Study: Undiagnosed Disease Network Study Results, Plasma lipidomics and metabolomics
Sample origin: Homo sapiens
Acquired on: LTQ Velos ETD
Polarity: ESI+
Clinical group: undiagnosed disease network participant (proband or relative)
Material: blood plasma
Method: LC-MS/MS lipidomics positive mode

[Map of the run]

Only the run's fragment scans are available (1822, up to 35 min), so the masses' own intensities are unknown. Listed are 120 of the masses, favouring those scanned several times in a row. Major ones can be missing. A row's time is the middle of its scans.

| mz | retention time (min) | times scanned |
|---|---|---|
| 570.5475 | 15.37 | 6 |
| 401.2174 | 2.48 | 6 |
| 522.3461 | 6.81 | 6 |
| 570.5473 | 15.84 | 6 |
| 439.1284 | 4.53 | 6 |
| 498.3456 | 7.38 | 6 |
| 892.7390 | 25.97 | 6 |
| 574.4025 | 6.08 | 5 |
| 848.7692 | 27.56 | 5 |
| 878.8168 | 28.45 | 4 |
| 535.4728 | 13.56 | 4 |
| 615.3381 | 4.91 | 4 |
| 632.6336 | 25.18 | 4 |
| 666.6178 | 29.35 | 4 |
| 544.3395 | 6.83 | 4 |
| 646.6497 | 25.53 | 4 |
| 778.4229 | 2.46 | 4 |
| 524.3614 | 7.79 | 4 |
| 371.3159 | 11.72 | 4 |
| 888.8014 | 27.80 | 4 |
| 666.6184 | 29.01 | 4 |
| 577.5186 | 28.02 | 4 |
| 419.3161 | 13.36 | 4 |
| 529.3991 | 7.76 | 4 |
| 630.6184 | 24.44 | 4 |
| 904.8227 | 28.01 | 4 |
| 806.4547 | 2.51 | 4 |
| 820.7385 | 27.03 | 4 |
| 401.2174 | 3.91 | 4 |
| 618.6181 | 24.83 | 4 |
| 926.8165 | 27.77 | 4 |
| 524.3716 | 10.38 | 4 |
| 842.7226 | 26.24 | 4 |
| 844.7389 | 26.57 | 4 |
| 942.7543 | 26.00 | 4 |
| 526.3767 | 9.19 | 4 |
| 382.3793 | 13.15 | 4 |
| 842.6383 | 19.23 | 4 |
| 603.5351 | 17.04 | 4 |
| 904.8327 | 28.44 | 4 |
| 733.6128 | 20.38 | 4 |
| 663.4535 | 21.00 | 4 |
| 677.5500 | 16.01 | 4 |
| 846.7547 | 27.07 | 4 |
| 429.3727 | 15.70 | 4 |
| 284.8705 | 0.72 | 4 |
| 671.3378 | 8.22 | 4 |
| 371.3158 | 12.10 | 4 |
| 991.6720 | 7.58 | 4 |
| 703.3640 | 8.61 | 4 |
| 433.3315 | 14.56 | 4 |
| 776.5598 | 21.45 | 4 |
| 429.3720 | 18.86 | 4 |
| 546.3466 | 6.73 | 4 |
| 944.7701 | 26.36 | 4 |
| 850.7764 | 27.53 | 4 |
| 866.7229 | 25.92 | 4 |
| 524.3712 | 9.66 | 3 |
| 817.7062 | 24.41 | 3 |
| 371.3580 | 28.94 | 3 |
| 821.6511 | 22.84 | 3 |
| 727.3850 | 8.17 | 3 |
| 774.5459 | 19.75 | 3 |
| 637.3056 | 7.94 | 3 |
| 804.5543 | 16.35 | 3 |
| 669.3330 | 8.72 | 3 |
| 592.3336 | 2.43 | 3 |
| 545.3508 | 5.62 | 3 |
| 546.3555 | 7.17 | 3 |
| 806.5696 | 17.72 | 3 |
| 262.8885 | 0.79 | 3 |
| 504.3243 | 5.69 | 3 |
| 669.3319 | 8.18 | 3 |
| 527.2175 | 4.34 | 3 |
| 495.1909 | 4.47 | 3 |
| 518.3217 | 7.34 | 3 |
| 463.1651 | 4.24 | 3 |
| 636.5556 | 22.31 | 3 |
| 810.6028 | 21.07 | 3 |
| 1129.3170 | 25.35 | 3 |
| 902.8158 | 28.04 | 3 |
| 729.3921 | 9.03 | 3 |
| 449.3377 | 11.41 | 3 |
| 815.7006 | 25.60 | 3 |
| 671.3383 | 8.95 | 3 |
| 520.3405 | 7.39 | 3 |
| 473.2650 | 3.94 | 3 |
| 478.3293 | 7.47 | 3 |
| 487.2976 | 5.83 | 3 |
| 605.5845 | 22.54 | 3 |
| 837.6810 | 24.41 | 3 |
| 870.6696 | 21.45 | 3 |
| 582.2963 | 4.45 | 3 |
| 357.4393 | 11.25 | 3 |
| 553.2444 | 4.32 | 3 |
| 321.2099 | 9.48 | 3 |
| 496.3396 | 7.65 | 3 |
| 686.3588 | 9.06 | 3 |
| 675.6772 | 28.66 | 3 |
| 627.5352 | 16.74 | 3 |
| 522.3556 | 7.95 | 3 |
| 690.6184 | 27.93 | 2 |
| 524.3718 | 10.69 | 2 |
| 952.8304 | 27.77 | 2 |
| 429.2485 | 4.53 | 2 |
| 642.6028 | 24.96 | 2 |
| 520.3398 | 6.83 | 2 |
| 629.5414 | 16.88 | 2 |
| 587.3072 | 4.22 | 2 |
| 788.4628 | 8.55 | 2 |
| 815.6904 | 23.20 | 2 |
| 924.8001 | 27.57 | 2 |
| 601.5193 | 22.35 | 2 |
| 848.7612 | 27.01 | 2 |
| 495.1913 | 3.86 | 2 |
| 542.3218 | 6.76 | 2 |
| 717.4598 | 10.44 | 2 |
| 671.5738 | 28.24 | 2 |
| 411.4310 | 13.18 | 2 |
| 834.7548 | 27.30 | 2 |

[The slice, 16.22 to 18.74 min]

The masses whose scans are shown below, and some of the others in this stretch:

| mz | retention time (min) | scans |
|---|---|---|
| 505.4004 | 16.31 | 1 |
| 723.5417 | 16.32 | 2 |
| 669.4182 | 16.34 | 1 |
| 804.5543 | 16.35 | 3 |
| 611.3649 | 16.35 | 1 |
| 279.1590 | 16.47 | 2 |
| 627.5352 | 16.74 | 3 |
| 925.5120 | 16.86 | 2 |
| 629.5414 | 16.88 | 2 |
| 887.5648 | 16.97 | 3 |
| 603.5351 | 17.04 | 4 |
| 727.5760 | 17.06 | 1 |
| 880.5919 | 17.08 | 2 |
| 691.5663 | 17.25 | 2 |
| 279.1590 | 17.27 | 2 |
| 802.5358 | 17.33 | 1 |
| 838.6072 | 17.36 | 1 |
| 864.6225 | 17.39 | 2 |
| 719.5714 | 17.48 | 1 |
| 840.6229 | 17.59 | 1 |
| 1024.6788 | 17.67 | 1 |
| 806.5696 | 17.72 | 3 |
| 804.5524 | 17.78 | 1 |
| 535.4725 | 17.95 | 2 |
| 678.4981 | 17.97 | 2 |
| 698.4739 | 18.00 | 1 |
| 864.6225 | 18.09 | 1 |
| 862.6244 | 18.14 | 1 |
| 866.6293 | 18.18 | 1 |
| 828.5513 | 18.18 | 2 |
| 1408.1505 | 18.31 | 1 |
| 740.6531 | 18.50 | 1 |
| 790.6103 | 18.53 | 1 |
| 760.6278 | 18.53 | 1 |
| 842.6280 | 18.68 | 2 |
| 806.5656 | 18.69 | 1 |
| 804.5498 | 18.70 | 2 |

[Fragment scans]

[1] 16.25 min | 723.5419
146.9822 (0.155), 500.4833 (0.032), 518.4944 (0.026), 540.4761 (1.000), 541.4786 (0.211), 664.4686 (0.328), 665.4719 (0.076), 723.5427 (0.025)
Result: Tentatively the lipid SM 34:2;O2 (C39H77N2O6P, [M+Na]+).
Fragment ions: 723.5427 = C39H77N2NaO6P+ precursor | 664.4686 = C36H68NNaO6P+ (loss of C3H9N) | 146.9822 = C2H5NaO4P+

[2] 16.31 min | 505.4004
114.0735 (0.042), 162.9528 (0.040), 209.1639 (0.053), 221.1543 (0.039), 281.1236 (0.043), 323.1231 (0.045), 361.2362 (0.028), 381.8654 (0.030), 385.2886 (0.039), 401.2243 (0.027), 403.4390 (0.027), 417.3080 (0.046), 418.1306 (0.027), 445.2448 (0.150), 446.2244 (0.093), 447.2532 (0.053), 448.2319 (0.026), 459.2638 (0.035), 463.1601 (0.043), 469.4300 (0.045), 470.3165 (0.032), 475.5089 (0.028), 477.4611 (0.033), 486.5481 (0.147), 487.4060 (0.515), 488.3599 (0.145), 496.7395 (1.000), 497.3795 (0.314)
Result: Tentative composition C30H53N2O4+. This scan alone may not settle the call. Some main peaks are unassigned, so the spectrum may be mixed.

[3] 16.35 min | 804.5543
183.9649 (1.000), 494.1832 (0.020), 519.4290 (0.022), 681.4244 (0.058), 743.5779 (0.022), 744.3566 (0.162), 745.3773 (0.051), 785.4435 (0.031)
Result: Tentatively the lipid PC 38:7 (C46H78NO8P, [M+H]+). This scan alone may not settle the call.
Fragment ions: 183.9649 = C2H3NO7P+

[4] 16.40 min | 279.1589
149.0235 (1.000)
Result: C16H23O4+; most likely C16H22O4 as [M+H]+. No structure assigned.
Fragment ions: 149.0235 = C8H5O3+ (loss of C8H18O)
Ranked candidates for C16H22O4 [M+H]+: 0.27 Dibutyl phthalate, CCCCOC(=O)c1ccccc1C(=O)OCCCC | 0.07 Octyl hydrogen phthalate, CCCCCCCCOC(=O)c1ccccc1C(=O)O | 0.07 Diisobutyl phthalate, CC(C)COC(=O)c1ccccc1C(=O)OCC(C)C | 0.59 none of these

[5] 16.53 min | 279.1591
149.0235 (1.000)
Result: C16H23O4+; most likely C16H22O4 as [M+H]+. No structure assigned.
Fragment ions: 149.0235 = C8H5O3+ (loss of C8H18O)
Ranked candidates for C16H22O4 [M+H]+: 0.27 Dibutyl phthalate, CCCCOC(=O)c1ccccc1C(=O)OCCCC | 0.07 Diisobutyl phthalate, CC(C)COC(=O)c1ccccc1C(=O)OCC(C)C | 0.06 Octyl hydrogen phthalate, CCCCCCCCOC(=O)c1ccccc1C(=O)O | 0.60 none of these

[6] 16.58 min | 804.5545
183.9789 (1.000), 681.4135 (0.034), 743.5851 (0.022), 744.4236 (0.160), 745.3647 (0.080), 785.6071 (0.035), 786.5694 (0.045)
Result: C46H79NO8P+; most likely C46H78NO8P as [M+H]+. No structure assigned. This scan alone may not settle the call.

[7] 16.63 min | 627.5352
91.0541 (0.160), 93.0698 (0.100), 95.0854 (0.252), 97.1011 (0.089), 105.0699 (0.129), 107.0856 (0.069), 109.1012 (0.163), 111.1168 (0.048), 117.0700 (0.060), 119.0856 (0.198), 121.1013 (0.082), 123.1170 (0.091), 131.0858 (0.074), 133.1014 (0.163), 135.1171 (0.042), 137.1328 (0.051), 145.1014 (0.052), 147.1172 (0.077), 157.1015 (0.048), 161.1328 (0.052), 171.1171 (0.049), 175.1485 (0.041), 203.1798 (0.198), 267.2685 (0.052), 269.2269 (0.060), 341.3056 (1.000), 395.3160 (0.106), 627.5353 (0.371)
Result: Tentative composition C41H71O4+.
Fragment ions: 627.5353 = C41H71O4+ precursor | 395.3160 = C24H43O4+ | 341.3056 = C21H41O3+ | 269.2269 = C20H29+ | 267.2685 = C18H35O+ | 203.1798 = C15H23+ | 175.1485 = C13H19+ | 171.1171 = C13H15+ | 161.1328 = C12H17+ | 157.1015 = C12H13+ | 147.1172 = C11H15+ | 145.1014 = C11H13+ | 137.1328 = C10H17+ | 135.1171 = C10H15+ | 133.1014 = C10H13+ | 131.0858 = C10H11+ | 123.1170 = C9H15+ | 121.1013 = C9H13+ | 119.0856 = C9H11+ | 117.0700 = C9H9+ | 111.1168 = C8H15+ | 109.1012 = C8H13+ | 107.0856 = C8H11+ | 105.0699 = C8H9+ | 97.1011 = C7H13+ | 95.0854 = C7H11+ | 93.0698 = C7H9+ | 91.0541 = C7H7+

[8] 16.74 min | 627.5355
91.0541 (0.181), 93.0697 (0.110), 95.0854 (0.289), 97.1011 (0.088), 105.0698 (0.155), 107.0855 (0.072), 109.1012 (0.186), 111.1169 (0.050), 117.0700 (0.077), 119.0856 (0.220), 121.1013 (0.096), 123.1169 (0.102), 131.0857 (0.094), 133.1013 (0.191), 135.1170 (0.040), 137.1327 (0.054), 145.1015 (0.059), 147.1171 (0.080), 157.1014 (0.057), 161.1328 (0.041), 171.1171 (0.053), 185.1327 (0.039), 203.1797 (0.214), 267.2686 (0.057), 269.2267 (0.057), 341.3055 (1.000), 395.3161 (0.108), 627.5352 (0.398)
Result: Tentative composition C41H71O4+.
Fragment ions: 627.5352 = C41H71O4+ precursor | 395.3161 = C24H43O4+ | 341.3055 = C21H41O3+ | 269.2267 = C20H29+ | 267.2686 = C18H35O+ | 203.1797 = C15H23+ | 171.1171 = C13H15+ | 161.1328 = C12H17+ | 157.1014 = C12H13+ | 147.1171 = C11H15+ | 145.1015 = C11H13+ | 137.1327 = C10H17+ | 135.1170 = C10H15+ | 133.1013 = C10H13+ | 131.0857 = C10H11+ | 123.1169 = C9H15+ | 121.1013 = C9H13+ | 119.0856 = C9H11+ | 117.0700 = C9H9+ | 111.1169 = C8H15+ | 109.1012 = C8H13+ | 107.0855 = C8H11+ | 105.0698 = C8H9+ | 97.1011 = C7H13+ | 95.0854 = C7H11+ | 93.0697 = C7H9+ | 91.0541 = C7H7+

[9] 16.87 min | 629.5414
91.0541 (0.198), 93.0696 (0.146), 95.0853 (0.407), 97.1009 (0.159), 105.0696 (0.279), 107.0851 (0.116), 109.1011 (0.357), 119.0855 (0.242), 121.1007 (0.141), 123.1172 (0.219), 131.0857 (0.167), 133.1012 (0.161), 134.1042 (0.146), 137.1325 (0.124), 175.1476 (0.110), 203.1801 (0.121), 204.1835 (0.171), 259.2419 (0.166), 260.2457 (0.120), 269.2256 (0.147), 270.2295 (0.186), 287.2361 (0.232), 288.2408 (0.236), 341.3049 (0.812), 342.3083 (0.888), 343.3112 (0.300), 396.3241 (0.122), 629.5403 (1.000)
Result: Tentative composition C41H71O4+. What was isolated is the M+2 isotope of that ion.

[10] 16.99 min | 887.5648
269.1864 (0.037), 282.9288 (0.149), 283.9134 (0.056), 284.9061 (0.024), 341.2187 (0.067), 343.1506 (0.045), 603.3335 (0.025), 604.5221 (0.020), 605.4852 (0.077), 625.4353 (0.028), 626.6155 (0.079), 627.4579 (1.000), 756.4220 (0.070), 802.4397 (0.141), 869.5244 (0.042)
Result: Tentatively the lipid PI 38:4 (C47H83O13P, [M+H]+). This scan alone may not settle the call.
Fragment ions: 627.4579 = C32H68O9P+ | 343.1506 = C13H28O8P+ | 341.2187 = C15H33O8+

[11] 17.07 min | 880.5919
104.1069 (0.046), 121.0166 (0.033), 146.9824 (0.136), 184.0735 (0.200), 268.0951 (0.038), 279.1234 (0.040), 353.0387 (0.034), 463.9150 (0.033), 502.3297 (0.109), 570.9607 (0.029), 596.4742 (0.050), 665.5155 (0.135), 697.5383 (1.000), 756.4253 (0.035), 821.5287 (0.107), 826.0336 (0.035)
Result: Tentatively the lipid PI 36:2 (C45H83O13P, [M+NH4]+). This scan alone may not settle the call.
Fragment ions: 665.5155 = C43H69O5+ | 596.4742 = C31H66NO9+ | 502.3297 = C26H49NO6P+ | 279.1234 = C15H19O5+ | 184.0735 = C5H15NO4P+

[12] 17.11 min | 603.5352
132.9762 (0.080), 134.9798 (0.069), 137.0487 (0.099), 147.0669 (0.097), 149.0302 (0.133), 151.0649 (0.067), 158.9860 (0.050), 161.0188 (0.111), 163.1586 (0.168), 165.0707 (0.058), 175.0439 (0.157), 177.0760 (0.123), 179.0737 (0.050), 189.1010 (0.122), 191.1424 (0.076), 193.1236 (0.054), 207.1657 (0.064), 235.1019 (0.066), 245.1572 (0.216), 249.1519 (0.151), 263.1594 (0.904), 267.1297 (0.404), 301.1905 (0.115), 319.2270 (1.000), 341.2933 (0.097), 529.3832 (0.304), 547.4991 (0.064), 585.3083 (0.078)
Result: Tentative composition C39H71O4+.

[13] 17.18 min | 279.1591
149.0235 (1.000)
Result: C16H23O4+; most likely C16H22O4 as [M+H]+. No structure assigned.
Fragment ions: 149.0235 = C8H5O3+ (loss of C8H18O)
Ranked candidates for C16H22O4 [M+H]+: 0.27 Dibutyl phthalate, CCCCOC(=O)c1ccccc1C(=O)OCCCC | 0.05 Diisobutyl phthalate, CC(C)COC(=O)c1ccccc1C(=O)OCC(C)C | 0.05 Octyl hydrogen phthalate, CCCCCCCCOC(=O)c1ccccc1C(=O)O | 0.63 none of these

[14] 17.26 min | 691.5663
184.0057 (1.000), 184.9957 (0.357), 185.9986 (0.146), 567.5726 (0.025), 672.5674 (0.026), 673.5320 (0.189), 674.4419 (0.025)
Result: Likely inorganic or metal-containing ion. This scan alone may not settle the call.

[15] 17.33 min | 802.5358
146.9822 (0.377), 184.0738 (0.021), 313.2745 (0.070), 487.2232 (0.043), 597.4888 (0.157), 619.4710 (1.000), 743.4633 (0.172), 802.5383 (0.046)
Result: C44H78NNaO8P+; most likely C44H78NO8P as [M+Na]+. No structure assigned.
Fragment ions: 802.5383 = C44H78NNaO8P+ precursor | 743.4633 = C41H69NaO8P+ (loss of C3H9N) | 597.4888 = C39H65O4+ | 487.2232 = C25H37NaO6P+ | 313.2745 = C19H37O3+ | 146.9822 = C2H5NaO4P+

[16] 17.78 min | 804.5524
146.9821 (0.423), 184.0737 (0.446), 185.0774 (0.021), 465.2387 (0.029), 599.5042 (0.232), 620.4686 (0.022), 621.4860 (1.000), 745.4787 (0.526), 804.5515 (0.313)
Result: C44H80NNaO8P+; most likely C44H80NO8P as [M+Na]+. No structure assigned.
Fragment ions: 804.5515 = C44H80NNaO8P+ precursor | 745.4787 = C41H71NaO8P+ (loss of C3H9N) | 599.5042 = C39H67O4+ | 146.9821 = C2H5NaO4P+

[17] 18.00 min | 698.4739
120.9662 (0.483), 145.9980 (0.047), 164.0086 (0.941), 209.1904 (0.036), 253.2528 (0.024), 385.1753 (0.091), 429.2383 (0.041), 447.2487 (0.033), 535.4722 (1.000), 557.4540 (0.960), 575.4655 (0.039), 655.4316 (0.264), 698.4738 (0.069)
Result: C36H70NNaO8P+; most likely C36H70NO8P as [M+Na]+. No structure assigned. Likely class: Glycerophospholipids.
Fragment ions: 698.4738 = C36H70NNaO8P+ precursor | 655.4316 = C34H65NaO8P+ (loss of C2H5N) | 557.4540 = C34H62NaO4+ (loss of C2H8NO4P) | 429.2383 = C20H39NaO6P+ | 385.1753 = C17H31NaO6P+ | 164.0086 = C2H8NNaO4P+ | 145.9980 = C2H6NNaO3P+

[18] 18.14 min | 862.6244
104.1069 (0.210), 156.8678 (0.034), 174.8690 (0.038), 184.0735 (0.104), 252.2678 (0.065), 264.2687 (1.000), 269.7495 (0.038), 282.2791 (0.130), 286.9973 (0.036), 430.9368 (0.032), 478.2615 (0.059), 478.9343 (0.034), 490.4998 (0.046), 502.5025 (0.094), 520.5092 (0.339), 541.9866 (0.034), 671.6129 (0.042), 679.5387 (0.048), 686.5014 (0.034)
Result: C46H88NO13+; most likely C46H87NO13 as [M+H]+. No structure assigned.
Fragment ions: 520.5092 = C34H66NO2+ | 490.4998 = C33H64NO+ | 282.2791 = C18H36NO+ | 264.2687 = C18H34N+ | 252.2678 = C17H34N+ | 104.1069 = C5H14NO+

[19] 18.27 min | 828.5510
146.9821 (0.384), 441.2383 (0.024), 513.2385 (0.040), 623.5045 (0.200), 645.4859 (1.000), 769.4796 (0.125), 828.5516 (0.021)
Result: C46H80NNaO8P+; most likely C46H80NO8P as [M+Na]+. No structure assigned.
Fragment ions: 828.5516 = C46H80NNaO8P+ precursor | 769.4796 = C43H71NaO8P+ (loss of C3H9N) | 623.5045 = C41H67O4+ | 513.2385 = C27H39NaO6P+ | 146.9821 = C2H5NaO4P+

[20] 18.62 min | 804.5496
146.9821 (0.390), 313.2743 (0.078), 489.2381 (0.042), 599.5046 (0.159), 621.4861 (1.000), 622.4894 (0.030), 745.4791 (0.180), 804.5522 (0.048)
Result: C44H80NNaO8P+; most likely C44H80NO8P as [M+Na]+. No structure assigned.
Fragment ions: 804.5522 = C44H80NNaO8P+ precursor | 745.4791 = C41H71NaO8P+ (loss of C3H9N) | 599.5046 = C39H67O4+ | 489.2381 = C25H39NaO6P+ | 313.2743 = C19H37O3+ | 146.9821 = C2H5NaO4P+

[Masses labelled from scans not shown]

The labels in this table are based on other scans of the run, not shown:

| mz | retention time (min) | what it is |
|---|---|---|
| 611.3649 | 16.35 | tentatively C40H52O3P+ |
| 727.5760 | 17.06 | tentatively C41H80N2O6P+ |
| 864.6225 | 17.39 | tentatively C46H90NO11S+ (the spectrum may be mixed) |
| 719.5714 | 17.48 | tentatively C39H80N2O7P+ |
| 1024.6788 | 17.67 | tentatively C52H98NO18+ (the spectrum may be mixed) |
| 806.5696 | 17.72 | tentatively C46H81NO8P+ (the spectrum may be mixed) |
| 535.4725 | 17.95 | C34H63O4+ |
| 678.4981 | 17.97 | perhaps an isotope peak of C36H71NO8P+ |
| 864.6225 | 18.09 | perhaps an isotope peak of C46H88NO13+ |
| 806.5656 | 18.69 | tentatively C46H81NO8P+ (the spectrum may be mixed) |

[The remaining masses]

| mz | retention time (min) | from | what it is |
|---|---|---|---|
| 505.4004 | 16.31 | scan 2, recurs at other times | tentatively C30H53N2O4+ (the spectrum may be mixed) (perhaps background, or a peak's tail) |
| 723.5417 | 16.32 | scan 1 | tentatively SM 34:2;O2, C39H77N2O6P [M+Na]+ |
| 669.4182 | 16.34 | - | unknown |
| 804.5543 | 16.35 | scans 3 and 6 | tentatively PC 38:7, C46H78NO8P [M+H]+ |
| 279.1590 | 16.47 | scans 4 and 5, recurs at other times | probably C16H22O4 [M+H]+ (perhaps background, or a peak's tail) |
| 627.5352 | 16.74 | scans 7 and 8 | tentatively C41H71O4+ |
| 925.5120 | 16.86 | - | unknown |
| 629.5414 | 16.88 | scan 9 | perhaps an isotope peak of C41H71O4+ |
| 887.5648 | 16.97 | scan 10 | tentatively PI 38:4, C47H83O13P [M+H]+ |
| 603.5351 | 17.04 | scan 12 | tentatively C39H71O4+ |
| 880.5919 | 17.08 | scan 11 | tentatively PI 36:2, C45H83O13P [M+NH4]+ |
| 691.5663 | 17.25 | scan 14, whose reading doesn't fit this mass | unknown |
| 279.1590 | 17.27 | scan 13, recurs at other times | probably C16H22O4 [M+H]+ (perhaps background, or a peak's tail) |
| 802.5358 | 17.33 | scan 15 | probably C44H78NO8P [M+Na]+ |
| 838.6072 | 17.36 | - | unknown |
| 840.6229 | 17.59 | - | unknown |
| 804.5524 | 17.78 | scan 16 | probably C44H80NO8P [M+Na]+ |
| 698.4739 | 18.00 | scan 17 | probably C36H70NO8P [M+Na]+ |
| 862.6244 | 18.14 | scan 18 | probably C46H87NO13 [M+H]+ |
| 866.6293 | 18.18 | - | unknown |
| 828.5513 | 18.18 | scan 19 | probably C46H80NO8P [M+Na]+ |
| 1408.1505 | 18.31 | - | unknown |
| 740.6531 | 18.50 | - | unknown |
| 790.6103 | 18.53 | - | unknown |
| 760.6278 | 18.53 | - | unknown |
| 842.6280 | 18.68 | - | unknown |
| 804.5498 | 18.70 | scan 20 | probably C44H80NO8P [M+Na]+ |